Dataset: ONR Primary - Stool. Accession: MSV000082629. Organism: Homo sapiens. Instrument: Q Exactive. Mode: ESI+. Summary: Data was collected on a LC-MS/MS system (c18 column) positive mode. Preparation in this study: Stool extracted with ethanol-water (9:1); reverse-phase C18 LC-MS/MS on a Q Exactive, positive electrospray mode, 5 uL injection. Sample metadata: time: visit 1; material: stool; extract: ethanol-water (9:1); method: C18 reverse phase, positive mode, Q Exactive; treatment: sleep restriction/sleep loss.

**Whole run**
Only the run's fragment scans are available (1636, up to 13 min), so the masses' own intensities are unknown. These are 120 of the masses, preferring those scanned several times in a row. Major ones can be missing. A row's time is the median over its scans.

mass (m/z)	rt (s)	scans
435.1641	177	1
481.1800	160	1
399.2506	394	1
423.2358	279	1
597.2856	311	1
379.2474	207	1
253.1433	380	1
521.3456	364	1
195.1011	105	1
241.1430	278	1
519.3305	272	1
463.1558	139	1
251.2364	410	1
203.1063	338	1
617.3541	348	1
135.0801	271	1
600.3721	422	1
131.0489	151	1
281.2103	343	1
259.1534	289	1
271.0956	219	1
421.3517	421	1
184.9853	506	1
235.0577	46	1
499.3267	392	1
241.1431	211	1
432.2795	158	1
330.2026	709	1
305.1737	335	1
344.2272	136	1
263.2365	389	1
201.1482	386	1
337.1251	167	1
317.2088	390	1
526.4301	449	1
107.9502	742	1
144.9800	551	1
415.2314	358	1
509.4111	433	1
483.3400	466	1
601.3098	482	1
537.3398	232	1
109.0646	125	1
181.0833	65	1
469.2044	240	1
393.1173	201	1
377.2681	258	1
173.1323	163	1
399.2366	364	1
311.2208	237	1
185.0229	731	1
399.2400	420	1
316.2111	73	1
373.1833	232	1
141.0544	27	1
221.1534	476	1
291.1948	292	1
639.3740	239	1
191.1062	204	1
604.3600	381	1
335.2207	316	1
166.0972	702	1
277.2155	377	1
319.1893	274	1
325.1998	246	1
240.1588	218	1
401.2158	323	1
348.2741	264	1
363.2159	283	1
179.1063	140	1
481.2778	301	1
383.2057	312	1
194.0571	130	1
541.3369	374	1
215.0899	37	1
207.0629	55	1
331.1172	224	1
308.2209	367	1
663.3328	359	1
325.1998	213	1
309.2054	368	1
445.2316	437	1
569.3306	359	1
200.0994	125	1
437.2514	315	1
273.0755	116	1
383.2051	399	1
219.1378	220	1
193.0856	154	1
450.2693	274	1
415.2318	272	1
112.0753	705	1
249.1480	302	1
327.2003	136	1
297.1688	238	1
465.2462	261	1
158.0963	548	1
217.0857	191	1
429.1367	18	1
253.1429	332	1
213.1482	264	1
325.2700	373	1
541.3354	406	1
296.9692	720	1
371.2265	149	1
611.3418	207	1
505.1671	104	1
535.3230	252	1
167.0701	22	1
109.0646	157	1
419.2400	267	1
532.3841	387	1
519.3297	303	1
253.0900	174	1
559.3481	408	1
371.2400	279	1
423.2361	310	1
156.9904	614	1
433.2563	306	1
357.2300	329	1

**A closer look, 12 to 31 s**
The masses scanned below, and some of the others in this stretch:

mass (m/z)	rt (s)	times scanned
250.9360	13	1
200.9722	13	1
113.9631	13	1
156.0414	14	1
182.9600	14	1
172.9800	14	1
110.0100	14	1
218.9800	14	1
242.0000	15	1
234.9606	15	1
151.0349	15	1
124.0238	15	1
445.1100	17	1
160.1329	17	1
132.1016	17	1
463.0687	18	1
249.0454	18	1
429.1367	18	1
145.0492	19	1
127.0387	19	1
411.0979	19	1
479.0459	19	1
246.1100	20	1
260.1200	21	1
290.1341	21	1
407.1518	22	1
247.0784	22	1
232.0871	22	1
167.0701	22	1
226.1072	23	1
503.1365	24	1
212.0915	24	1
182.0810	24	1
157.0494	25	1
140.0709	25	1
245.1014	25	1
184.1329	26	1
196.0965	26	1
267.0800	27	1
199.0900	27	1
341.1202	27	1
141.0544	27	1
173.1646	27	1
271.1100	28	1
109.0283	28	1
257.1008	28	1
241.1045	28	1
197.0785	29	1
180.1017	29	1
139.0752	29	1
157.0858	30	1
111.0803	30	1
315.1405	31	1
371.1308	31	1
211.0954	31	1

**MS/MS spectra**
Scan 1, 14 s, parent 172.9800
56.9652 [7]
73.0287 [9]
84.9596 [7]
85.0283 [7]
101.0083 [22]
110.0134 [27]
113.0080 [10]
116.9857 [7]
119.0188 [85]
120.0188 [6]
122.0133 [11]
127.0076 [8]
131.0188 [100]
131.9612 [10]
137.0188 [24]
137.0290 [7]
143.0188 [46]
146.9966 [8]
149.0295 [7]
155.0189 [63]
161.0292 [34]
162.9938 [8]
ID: Unassigned.

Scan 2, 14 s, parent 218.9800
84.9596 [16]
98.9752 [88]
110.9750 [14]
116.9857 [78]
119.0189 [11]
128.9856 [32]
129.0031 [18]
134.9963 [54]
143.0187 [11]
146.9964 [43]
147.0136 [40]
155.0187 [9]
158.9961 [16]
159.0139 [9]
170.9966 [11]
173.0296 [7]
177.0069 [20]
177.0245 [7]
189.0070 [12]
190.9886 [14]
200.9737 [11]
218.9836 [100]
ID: Unknown.

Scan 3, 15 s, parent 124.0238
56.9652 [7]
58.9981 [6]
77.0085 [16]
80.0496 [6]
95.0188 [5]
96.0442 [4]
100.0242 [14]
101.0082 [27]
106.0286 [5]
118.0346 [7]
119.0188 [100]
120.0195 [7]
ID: Likely magnesium adduct ion: MgC4H6NO2+.

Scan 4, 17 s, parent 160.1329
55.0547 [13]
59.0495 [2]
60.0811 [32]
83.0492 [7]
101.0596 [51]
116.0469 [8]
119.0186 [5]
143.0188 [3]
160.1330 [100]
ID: Ion formula C8H18NO2+; adduct and structure open.
Peaks:
- m/z 160.1330 precursor
- m/z 101.0596 C5H9O2+
- m/z 83.0492 C5H7O+
- m/z 60.0811 C3H10N+
- m/z 59.0495 C3H7O+
- m/z 55.0547 C4H7+

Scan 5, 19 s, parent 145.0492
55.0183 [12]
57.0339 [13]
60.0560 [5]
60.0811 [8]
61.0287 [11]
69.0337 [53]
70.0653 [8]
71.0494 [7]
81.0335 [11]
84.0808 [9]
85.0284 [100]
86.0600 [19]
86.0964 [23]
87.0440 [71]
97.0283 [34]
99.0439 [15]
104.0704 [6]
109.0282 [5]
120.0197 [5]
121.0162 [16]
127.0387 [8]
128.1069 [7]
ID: Precursor ion composition C6H9O4+; no structure assigned.
Peaks:
- m/z 127.0387 C6H7O3+
- m/z 109.0282 C6H5O2+
- m/z 99.0439 C5H7O2+
- m/z 97.0283 C5H5O2+
- m/z 87.0440 C4H7O2+
- m/z 85.0284 C4H5O2+
- m/z 81.0335 C5H5O+
- m/z 71.0494 C4H7O+
- m/z 69.0337 C4H5O+
- m/z 61.0287 C2H5O2+
- m/z 57.0339 C3H5O+
- m/z 55.0183 C3H3O+

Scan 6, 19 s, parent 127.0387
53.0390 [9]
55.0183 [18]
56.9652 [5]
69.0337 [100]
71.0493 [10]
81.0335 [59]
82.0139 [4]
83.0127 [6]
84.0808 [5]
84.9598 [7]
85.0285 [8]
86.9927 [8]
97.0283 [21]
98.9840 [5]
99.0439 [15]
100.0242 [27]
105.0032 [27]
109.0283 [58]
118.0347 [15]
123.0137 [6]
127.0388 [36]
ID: Ion formula C6H7O3+; adduct and structure open.
Peaks:
- m/z 127.0388 precursor
- m/z 109.0283 C6H5O2+
- m/z 99.0439 C5H7O2+
- m/z 97.0283 C5H5O2+
- m/z 85.0285 C4H5O2+
- m/z 83.0127 C4H3O2+
- m/z 81.0335 C5H5O+
- m/z 71.0493 C4H7O+
- m/z 69.0337 C4H5O+
- m/z 55.0183 C3H3O+
- m/z 53.0390 C4H5+

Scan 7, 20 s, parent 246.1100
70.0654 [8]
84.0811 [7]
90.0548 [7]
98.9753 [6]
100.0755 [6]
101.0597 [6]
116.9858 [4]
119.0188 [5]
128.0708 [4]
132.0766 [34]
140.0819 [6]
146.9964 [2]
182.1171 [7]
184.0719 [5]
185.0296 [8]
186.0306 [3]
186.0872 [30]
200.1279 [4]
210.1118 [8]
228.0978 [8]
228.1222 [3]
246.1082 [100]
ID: Best ion formula, uncertain: C9H16N3O5+.
Peaks:
- m/z 246.1082 precursor
- m/z 228.0978 C9H14N3O4+
- m/z 186.0872 C7H12N3O3+
- m/z 184.0719 C7H10N3O3+
- m/z 140.0819 C6H10N3O+
- m/z 132.0766 C4H10N3O2+
- m/z 128.0708 C6H10NO2+
- m/z 101.0597 C5H9O2+
- m/z 100.0755 C5H10NO+
- m/z 90.0548 C3H8NO2+
- m/z 84.0811 C5H10N+
- m/z 70.0654 C4H8N+

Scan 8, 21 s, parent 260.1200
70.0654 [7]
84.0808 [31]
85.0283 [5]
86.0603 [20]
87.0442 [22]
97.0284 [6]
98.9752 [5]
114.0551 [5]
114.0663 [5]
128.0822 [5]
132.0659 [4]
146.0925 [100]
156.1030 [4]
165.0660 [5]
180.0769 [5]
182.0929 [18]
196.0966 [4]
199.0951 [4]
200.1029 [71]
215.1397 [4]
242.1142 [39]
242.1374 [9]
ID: Fragments with one fitting formula: 146.0925 C5H12N3O2+, 87.0442 C4H7O2+, 86.0603 C4H8NO+, 70.0654 C4H8N+.

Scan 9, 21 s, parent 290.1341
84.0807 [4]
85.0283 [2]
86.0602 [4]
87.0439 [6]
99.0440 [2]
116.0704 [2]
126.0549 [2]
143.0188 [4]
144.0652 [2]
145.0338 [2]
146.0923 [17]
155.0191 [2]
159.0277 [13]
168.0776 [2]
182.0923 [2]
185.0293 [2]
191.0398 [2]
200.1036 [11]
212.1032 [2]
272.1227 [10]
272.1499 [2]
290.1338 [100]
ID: Ion formula C11H20N3O6+; adduct and structure open. A better scan would help confirm this.
Peaks:
- m/z 290.1338 precursor
- m/z 212.1032 C9H14N3O3+
- m/z 200.1036 C8H14N3O3+
- m/z 182.0923 C8H12N3O2+
- m/z 146.0923 C5H12N3O2+
- m/z 144.0652 C6H10NO3+
- m/z 126.0549 C6H8NO2+
- m/z 116.0704 C5H10NO2+
- m/z 99.0440 C5H7O2+
- m/z 87.0439 C4H7O2+
- m/z 86.0602 C4H8NO+
- m/z 85.0283 C4H5O2+
- m/z 84.0807 C5H10N+

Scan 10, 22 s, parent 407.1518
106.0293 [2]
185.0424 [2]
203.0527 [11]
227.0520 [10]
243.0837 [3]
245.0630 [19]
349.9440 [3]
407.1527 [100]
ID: Tentative formulas, best first: C15H28NaO11+ 0.59. Top candidate: [M+Na]+ of C15H28O11. If C15H28NaO11+: assigned ions: 245.0630 C8H14NaO7+, 243.0837 C9H16NaO6+, 227.0520 C8H12NaO6+, 203.0527 C6H12NaO6+, 185.0424 C6H10NaO5+.

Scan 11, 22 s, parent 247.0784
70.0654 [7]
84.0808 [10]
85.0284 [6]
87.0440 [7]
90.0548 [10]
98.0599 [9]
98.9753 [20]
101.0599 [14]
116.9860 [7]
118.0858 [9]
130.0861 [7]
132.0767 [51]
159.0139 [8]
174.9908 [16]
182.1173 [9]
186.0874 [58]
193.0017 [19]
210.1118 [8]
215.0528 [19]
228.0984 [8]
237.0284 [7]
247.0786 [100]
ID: Losses from the precursor: CH4O to 215.0528. Fragments with one fitting formula: 101.0599 C5H9O2+, 98.0599 C5H8NO+, 90.0548 C3H8NO2+, 87.0440 C4H7O2+, 85.0284 C4H5O2+, 84.0808 C5H10N+. Possible markers: 84.0808 (lysine or pipecolate immonium).

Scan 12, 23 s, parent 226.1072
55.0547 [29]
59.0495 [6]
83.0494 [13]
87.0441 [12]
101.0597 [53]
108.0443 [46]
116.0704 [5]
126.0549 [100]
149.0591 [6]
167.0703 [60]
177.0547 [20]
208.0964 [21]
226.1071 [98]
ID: Ion formula C11H16NO4+; adduct and structure open.
Peaks:
- m/z 226.1071 precursor
- m/z 208.0964 C11H14NO3+
- m/z 177.0547 C10H9O3+
- m/z 167.0703 C9H11O3+
- m/z 149.0591 C9H9O2+
- m/z 126.0549 C6H8NO2+
- m/z 116.0704 C5H10NO2+
- m/z 108.0443 C6H6NO+
- m/z 101.0597 C5H9O2+
- m/z 87.0441 C4H7O2+
- m/z 83.0494 C5H7O+
- m/z 59.0495 C3H7O+
- m/z 55.0547 C4H7+

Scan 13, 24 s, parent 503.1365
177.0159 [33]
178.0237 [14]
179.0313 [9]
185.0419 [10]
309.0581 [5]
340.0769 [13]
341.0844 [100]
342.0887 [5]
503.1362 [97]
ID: C19H28NaO14+; most likely C19H28O14 as [M+Na]+. No structure assigned. Class: Organooxygen compounds.
Candidates for C19H28O14 [M+Na]+, with the chance of each:
- COc1cc(O)cc(OC2OC(CO)C(O)C(O)C2O)c1OC1OC(CO)C(O)C(O)C1O (in silico) (0.11)
- COc1c(OC2OC(CO)C(O)C(O)C2O)ccc(OC2OC(CO)C(O)C(O)C2O)c1O (in silico) (0.04)
- COc1cc(OC2OC(CO)C(O)C(O)C2O)cc(O)c1OC1OC(CO)C(O)C(O)C1O (in silico) (0.04)
- none of these (0.81)
Peaks:
- m/z 503.1362 precursor
- m/z 341.0844 C13H18NaO9+
- m/z 340.0769 C13H17NaO9+•
- m/z 309.0581 C12H14NaO8+
- m/z 185.0419 C6H10NaO5+
- m/z 179.0313 C7H8NaO4+
- m/z 178.0237 C7H7NaO4+•
- m/z 177.0159 C7H6NaO4+

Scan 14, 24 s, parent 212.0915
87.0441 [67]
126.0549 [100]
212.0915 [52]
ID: C10H14NO4+; most likely C10H13NO4 as [M+H]+. No structure assigned.
Candidates for C10H13NO4 [M+H]+, with the chance of each:
- 4-(3-hydroxy-2-methyl-4-oxo-1-pyridinyl)butanoic acid, Cc1c(O)c(=O)ccn1CCCC(=O)O (0.12)
- 4-[5-hydroxy-2-(hydroxymethyl)pyridin-1-ium-1-yl]butanoate, O=C([O-])CCC[n+]1cc(O)ccc1CO (0.04)
- none of these (0.84)
Peaks:
- m/z 212.0915 precursor
- m/z 126.0549 C6H8NO2+
- m/z 87.0441 C4H7O2+

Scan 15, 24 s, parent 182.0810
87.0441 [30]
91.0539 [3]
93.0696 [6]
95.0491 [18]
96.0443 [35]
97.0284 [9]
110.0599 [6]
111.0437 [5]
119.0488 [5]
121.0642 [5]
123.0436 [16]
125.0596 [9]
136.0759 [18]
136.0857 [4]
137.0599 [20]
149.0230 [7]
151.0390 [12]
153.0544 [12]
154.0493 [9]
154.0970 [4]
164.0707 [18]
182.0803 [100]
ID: Ion formula C9H12NO3+; adduct and structure open.
Candidates for C9H11NO3 [M+H]+, with the chance of each:
- Tyrosine, NC(Cc1ccc(O)cc1)C(=O)O (0.17)
- none of these (0.83)
Peaks:
- m/z 182.0803 precursor
- m/z 164.0707 C9H10NO2+
- m/z 154.0493 C7H8NO3+
- m/z 153.0544 C8H9O3+
- m/z 151.0390 C8H7O3+
- m/z 137.0599 C8H9O2+
- m/z 136.0759 C8H10NO+
- m/z 125.0596 C7H9O2+
- m/z 123.0436 C7H7O2+
- m/z 121.0642 C8H9O+
- m/z 119.0488 C8H7O+
- m/z 111.0437 C6H7O2+
- m/z 110.0599 C6H8NO+
- m/z 97.0284 C5H5O2+
- m/z 96.0443 C5H6NO+
- m/z 95.0491 C6H7O+
- m/z 93.0696 C7H9+
- m/z 91.0539 C7H7+
- m/z 87.0441 C4H7O2+

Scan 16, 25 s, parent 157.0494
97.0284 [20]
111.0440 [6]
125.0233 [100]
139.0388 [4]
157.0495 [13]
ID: C7H9O4+; most likely C7H8O4 as [M+H]+. No structure assigned.
Peaks:
- m/z 157.0495 precursor
- m/z 139.0388 C7H7O3+
- m/z 125.0233 C6H5O3+
- m/z 111.0440 C6H7O2+
- m/z 97.0284 C5H5O2+

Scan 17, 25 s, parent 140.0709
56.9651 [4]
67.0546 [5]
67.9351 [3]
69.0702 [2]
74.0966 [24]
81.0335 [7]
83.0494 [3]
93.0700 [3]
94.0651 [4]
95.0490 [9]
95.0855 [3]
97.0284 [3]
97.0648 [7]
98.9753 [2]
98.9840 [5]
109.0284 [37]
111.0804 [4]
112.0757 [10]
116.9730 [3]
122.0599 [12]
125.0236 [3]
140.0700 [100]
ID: Ion formula C7H10NO2+; adduct and structure open.
Candidates for C7H9NO2 [M+H]+, with the chance of each:
- Rolziracetam, O=C1CCC2CCC(=O)N12 (0.07)
- 2-(methylamino)benzene-1,4-diol, CNc1cc(O)ccc1O (0.04)
- none of these (0.89)
Peaks:
- m/z 140.0700 precursor
- m/z 122.0599 C7H8NO+
- m/z 112.0757 C6H10NO+
- m/z 109.0284 C6H5O2+
- m/z 97.0648 C6H9O+
- m/z 97.0284 C5H5O2+
- m/z 95.0490 C6H7O+
- m/z 94.0651 C6H8N+
- m/z 83.0494 C5H7O+
- m/z 81.0335 C5H5O+
- m/z 69.0702 C5H9+
- m/z 67.0546 C5H7+

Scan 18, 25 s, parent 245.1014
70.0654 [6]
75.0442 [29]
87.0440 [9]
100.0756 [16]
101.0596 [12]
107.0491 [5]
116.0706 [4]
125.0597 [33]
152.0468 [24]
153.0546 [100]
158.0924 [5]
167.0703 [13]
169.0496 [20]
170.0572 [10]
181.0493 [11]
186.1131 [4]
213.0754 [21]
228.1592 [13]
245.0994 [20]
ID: C11H17O6+; most likely C11H16O6 as [M+H]+. No structure assigned.
Peaks:
- m/z 245.0994 precursor
- m/z 213.0754 C10H13O5+
- m/z 181.0493 C9H9O4+
- m/z 169.0496 C8H9O4+
- m/z 167.0703 C9H11O3+
- m/z 153.0546 C8H9O3+
- m/z 152.0468 C8H8O3+•
- m/z 125.0597 C7H9O2+
- m/z 107.0491 C7H7O+
- m/z 101.0596 C5H9O2+
- m/z 87.0440 C4H7O2+
- m/z 75.0442 C3H7O2+

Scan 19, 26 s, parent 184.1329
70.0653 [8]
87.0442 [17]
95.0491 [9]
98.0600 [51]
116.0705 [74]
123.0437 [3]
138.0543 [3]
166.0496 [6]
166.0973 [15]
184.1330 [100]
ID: Ion formula C10H18NO2+; adduct and structure open.
Peaks:
- m/z 184.1330 precursor
- m/z 116.0705 C5H10NO2+
- m/z 98.0600 C5H8NO+
- m/z 95.0491 C6H7O+
- m/z 87.0442 C4H7O2+
- m/z 70.0653 C4H8N+

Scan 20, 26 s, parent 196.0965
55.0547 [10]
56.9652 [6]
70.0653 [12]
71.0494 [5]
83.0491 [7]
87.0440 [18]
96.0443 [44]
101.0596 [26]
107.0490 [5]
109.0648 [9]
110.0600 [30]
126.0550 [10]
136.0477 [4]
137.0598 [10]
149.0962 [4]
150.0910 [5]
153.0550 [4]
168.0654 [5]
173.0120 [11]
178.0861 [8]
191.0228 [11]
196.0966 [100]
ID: Ion formula C10H14NO3+; adduct and structure open.
Peaks:
- m/z 196.0966 precursor
- m/z 178.0861 C10H12NO2+
- m/z 168.0654 C8H10NO3+
- m/z 153.0550 C8H9O3+
- m/z 150.0910 C9H12NO+
- m/z 137.0598 C8H9O2+
- m/z 126.0550 C6H8NO2+
- m/z 110.0600 C6H8NO+
- m/z 109.0648 C7H9O+
- m/z 107.0490 C7H7O+
- m/z 101.0596 C5H9O2+
- m/z 96.0443 C5H6NO+
- m/z 87.0440 C4H7O2+
- m/z 83.0491 C5H7O+
- m/z 71.0494 C4H7O+
- m/z 70.0653 C4H8N+
- m/z 55.0547 C4H7+

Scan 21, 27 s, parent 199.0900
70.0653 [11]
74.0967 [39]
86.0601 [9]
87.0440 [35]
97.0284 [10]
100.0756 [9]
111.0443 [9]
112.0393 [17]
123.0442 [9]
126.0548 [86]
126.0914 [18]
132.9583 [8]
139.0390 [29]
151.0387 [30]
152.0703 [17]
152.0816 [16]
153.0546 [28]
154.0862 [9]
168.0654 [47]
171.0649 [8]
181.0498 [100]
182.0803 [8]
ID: Fragments with one fitting formula: 126.0914 C7H12NO+, 100.0756 C5H10NO+, 86.0601 C4H8NO+, 74.0967 C4H12N+, 70.0653 C4H8N+.

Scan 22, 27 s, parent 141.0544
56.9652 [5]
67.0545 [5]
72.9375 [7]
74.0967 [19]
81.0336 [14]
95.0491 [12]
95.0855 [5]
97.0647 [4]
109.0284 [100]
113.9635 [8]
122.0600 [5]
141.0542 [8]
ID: C7H9O3+; most likely C7H8O3 as [M+H]+. No structure assigned.
Candidates for C7H8O3 [M+H]+, with the chance of each:
- 2-Methoxyhydroquinone, COc1cc(O)ccc1O (0.27)
- 3-Methoxycatechol, COc1cccc(O)c1O (0.05)
- 4-methoxybenzene-1,3-diol, COc1ccc(O)cc1O (0.05)
- 2-methoxyresorcinol, COc1c(O)cccc1O (0.04)
- methyl (2E,4E)-6-oxohexa-2,4-dienoate, COC(=O)C=CC=CC=O (0.04)
- none of these (0.55)
Peaks:
- m/z 141.0542 precursor
- m/z 109.0284 C6H5O2+
- m/z 97.0647 C6H9O+
- m/z 95.0491 C6H7O+
- m/z 81.0336 C5H5O+
- m/z 67.0545 C5H7+

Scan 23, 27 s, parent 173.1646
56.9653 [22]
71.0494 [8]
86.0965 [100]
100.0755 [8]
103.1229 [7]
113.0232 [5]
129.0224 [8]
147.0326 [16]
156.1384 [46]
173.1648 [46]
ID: C9H21N2O+; most likely C9H20N2O as [M+H]+. No structure assigned. Class: Carboximidic acids and derivatives.
Candidates for C9H20N2O [M+H]+, with the chance of each:
- N-(5-aminopentyl)butanamide, CCCC(=O)NCCCCCN (in silico) (0.11)
- N-(5-aminopentyl)-2-methylpropanamide, CC(C)C(=O)NCCCCCN (0.05)
- none of these (0.84)
Peaks:
- m/z 173.1648 precursor
- m/z 156.1384 C9H18NO+
- m/z 103.1229 C5H15N2+
- m/z 100.0755 C5H10NO+
- m/z 86.0965 C5H12N+
- m/z 71.0494 C4H7O+

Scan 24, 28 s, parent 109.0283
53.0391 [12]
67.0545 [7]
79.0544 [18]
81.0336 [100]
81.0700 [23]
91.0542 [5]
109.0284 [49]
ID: Ion formula C6H5O2+; adduct and structure open.
Candidates, with the chance of each:
- 1,4-benzoquinone, O=C1C=CC(=O)C=C1 as [M+H]+ (0.27)
- 5-Hydroxymethyl-2-furancarboxaldehyde, O=Cc1ccc(CO)o1 as [M+H-H2O]+ (0.10)
- 1,2-Benzoquinone, O=C1C=CC=CC1=O as [M+H]+ (0.06)
- none of these (0.57)
Peaks:
- m/z 109.0284 precursor
- m/z 81.0336 C5H5O+
- m/z 53.0391 C4H5+

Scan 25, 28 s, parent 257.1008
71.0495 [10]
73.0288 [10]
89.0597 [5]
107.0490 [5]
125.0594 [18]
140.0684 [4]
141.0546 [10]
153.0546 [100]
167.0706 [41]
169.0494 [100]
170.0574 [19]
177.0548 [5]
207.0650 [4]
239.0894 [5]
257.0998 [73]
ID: Best ion formula, uncertain: C12H17O6+.
Peaks:
- m/z 257.0998 precursor
- m/z 207.0650 C11H11O4+
- m/z 177.0548 C10H9O3+
- m/z 170.0574 C8H10O4+•
- m/z 169.0494 C8H9O4+
- m/z 167.0706 C9H11O3+
- m/z 153.0546 C8H9O3+
- m/z 141.0546 C7H9O3+
- m/z 125.0594 C7H9O2+
- m/z 107.0490 C7H7O+
- m/z 89.0597 C4H9O2+
- m/z 73.0288 C3H5O2+
- m/z 71.0495 C4H7O+

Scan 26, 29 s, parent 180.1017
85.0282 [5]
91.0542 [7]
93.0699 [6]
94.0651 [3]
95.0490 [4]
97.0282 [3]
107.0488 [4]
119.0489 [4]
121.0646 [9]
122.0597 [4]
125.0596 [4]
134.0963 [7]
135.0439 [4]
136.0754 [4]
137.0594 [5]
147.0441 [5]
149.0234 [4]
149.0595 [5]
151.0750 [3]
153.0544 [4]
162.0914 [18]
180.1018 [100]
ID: Ion formula C10H14NO2+; adduct and structure open.
Peaks:
- m/z 180.1018 precursor
- m/z 162.0914 C10H12NO+
- m/z 151.0750 C9H11O2+
- m/z 149.0595 C9H9O2+
- m/z 137.0594 C8H9O2+
- m/z 136.0754 C8H10NO+
- m/z 135.0439 C8H7O2+
- m/z 134.0963 C9H12N+
- m/z 125.0596 C7H9O2+
- m/z 122.0597 C7H8NO+
- m/z 121.0646 C8H9O+
- m/z 119.0489 C8H7O+
- m/z 107.0488 C7H7O+
- m/z 97.0282 C5H5O2+
- m/z 95.0490 C6H7O+
- m/z 94.0651 C6H8N+
- m/z 93.0699 C7H9+
- m/z 91.0542 C7H7+
- m/z 85.0282 C4H5O2+

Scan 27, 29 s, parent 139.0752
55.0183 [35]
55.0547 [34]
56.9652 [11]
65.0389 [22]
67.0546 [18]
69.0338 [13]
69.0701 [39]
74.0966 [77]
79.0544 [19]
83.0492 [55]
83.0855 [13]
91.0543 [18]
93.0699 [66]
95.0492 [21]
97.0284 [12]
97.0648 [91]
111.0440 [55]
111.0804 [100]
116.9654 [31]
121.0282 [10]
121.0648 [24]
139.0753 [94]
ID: Ion formula C8H11O2+; adduct and structure open.
Peaks:
- m/z 139.0753 precursor
- m/z 121.0648 C8H9O+
- m/z 111.0804 C7H11O+
- m/z 111.0440 C6H7O2+
- m/z 97.0648 C6H9O+
- m/z 97.0284 C5H5O2+
- m/z 95.0492 C6H7O+
- m/z 93.0699 C7H9+
- m/z 91.0543 C7H7+
- m/z 83.0855 C6H11+
- m/z 83.0492 C5H7O+
- m/z 79.0544 C6H7+
- m/z 69.0701 C5H9+
- m/z 69.0338 C4H5O+
- m/z 67.0546 C5H7+
- m/z 65.0389 C5H5+
- m/z 55.0547 C4H7+
- m/z 55.0183 C3H3O+

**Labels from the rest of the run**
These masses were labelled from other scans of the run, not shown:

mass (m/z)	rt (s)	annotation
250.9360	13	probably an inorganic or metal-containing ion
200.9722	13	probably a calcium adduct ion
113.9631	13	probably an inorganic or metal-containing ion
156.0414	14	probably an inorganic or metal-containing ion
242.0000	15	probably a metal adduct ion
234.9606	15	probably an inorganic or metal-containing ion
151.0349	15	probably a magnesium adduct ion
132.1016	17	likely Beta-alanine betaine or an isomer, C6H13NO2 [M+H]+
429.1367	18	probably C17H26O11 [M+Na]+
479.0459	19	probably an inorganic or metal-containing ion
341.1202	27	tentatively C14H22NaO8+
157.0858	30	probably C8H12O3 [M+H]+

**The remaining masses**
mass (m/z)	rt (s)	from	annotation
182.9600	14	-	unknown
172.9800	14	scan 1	unknown
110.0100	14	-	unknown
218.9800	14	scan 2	unknown
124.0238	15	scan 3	probably a magnesium adduct ion
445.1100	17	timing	probably [M+K]+ of the molecule that gives 429.1367 (C17H26O11)
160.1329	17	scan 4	C8H18NO2+
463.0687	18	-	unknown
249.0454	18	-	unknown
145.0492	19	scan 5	C6H9O4+
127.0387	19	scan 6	C6H7O3+
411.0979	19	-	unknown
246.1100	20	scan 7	tentatively C9H16N3O5+
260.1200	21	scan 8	unknown
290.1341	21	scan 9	probably C11H20N3O6+
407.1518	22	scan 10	unknown
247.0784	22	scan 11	unknown
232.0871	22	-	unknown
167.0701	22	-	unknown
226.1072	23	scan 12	C11H16NO4+
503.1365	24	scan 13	probably C19H28O14 [M+Na]+
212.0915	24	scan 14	probably C10H13NO4 [M+H]+
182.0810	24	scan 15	C9H12NO3+
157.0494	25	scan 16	probably C7H8O4 [M+H]+
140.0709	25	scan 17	C7H10NO2+
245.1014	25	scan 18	probably C11H16O6 [M+H]+
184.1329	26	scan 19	C10H18NO2+
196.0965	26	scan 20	C10H14NO3+
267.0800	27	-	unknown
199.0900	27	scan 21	unknown
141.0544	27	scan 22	probably C7H8O3 [M+H]+
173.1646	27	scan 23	probably C9H20N2O [M+H]+
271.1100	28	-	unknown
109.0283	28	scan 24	C6H5O2+
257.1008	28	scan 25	tentatively C12H17O6+
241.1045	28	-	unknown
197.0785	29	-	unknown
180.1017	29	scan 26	C10H14NO2+
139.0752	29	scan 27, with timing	probably [M+H-H2O]+ of the molecule that gives 157.0858 (C8H12O3)
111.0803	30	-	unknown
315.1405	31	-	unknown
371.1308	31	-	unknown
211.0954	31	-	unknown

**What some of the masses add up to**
- At 18 s, 2 masses probably come from one molecule, C17H26O11: 429.1367 [M+Na]+ and 445.1100 [M+K]+.
- At 30 s, 2 masses probably come from one molecule, C8H12O3: 157.0858 [M+H]+ and 139.0752 [M+H-H2O]+.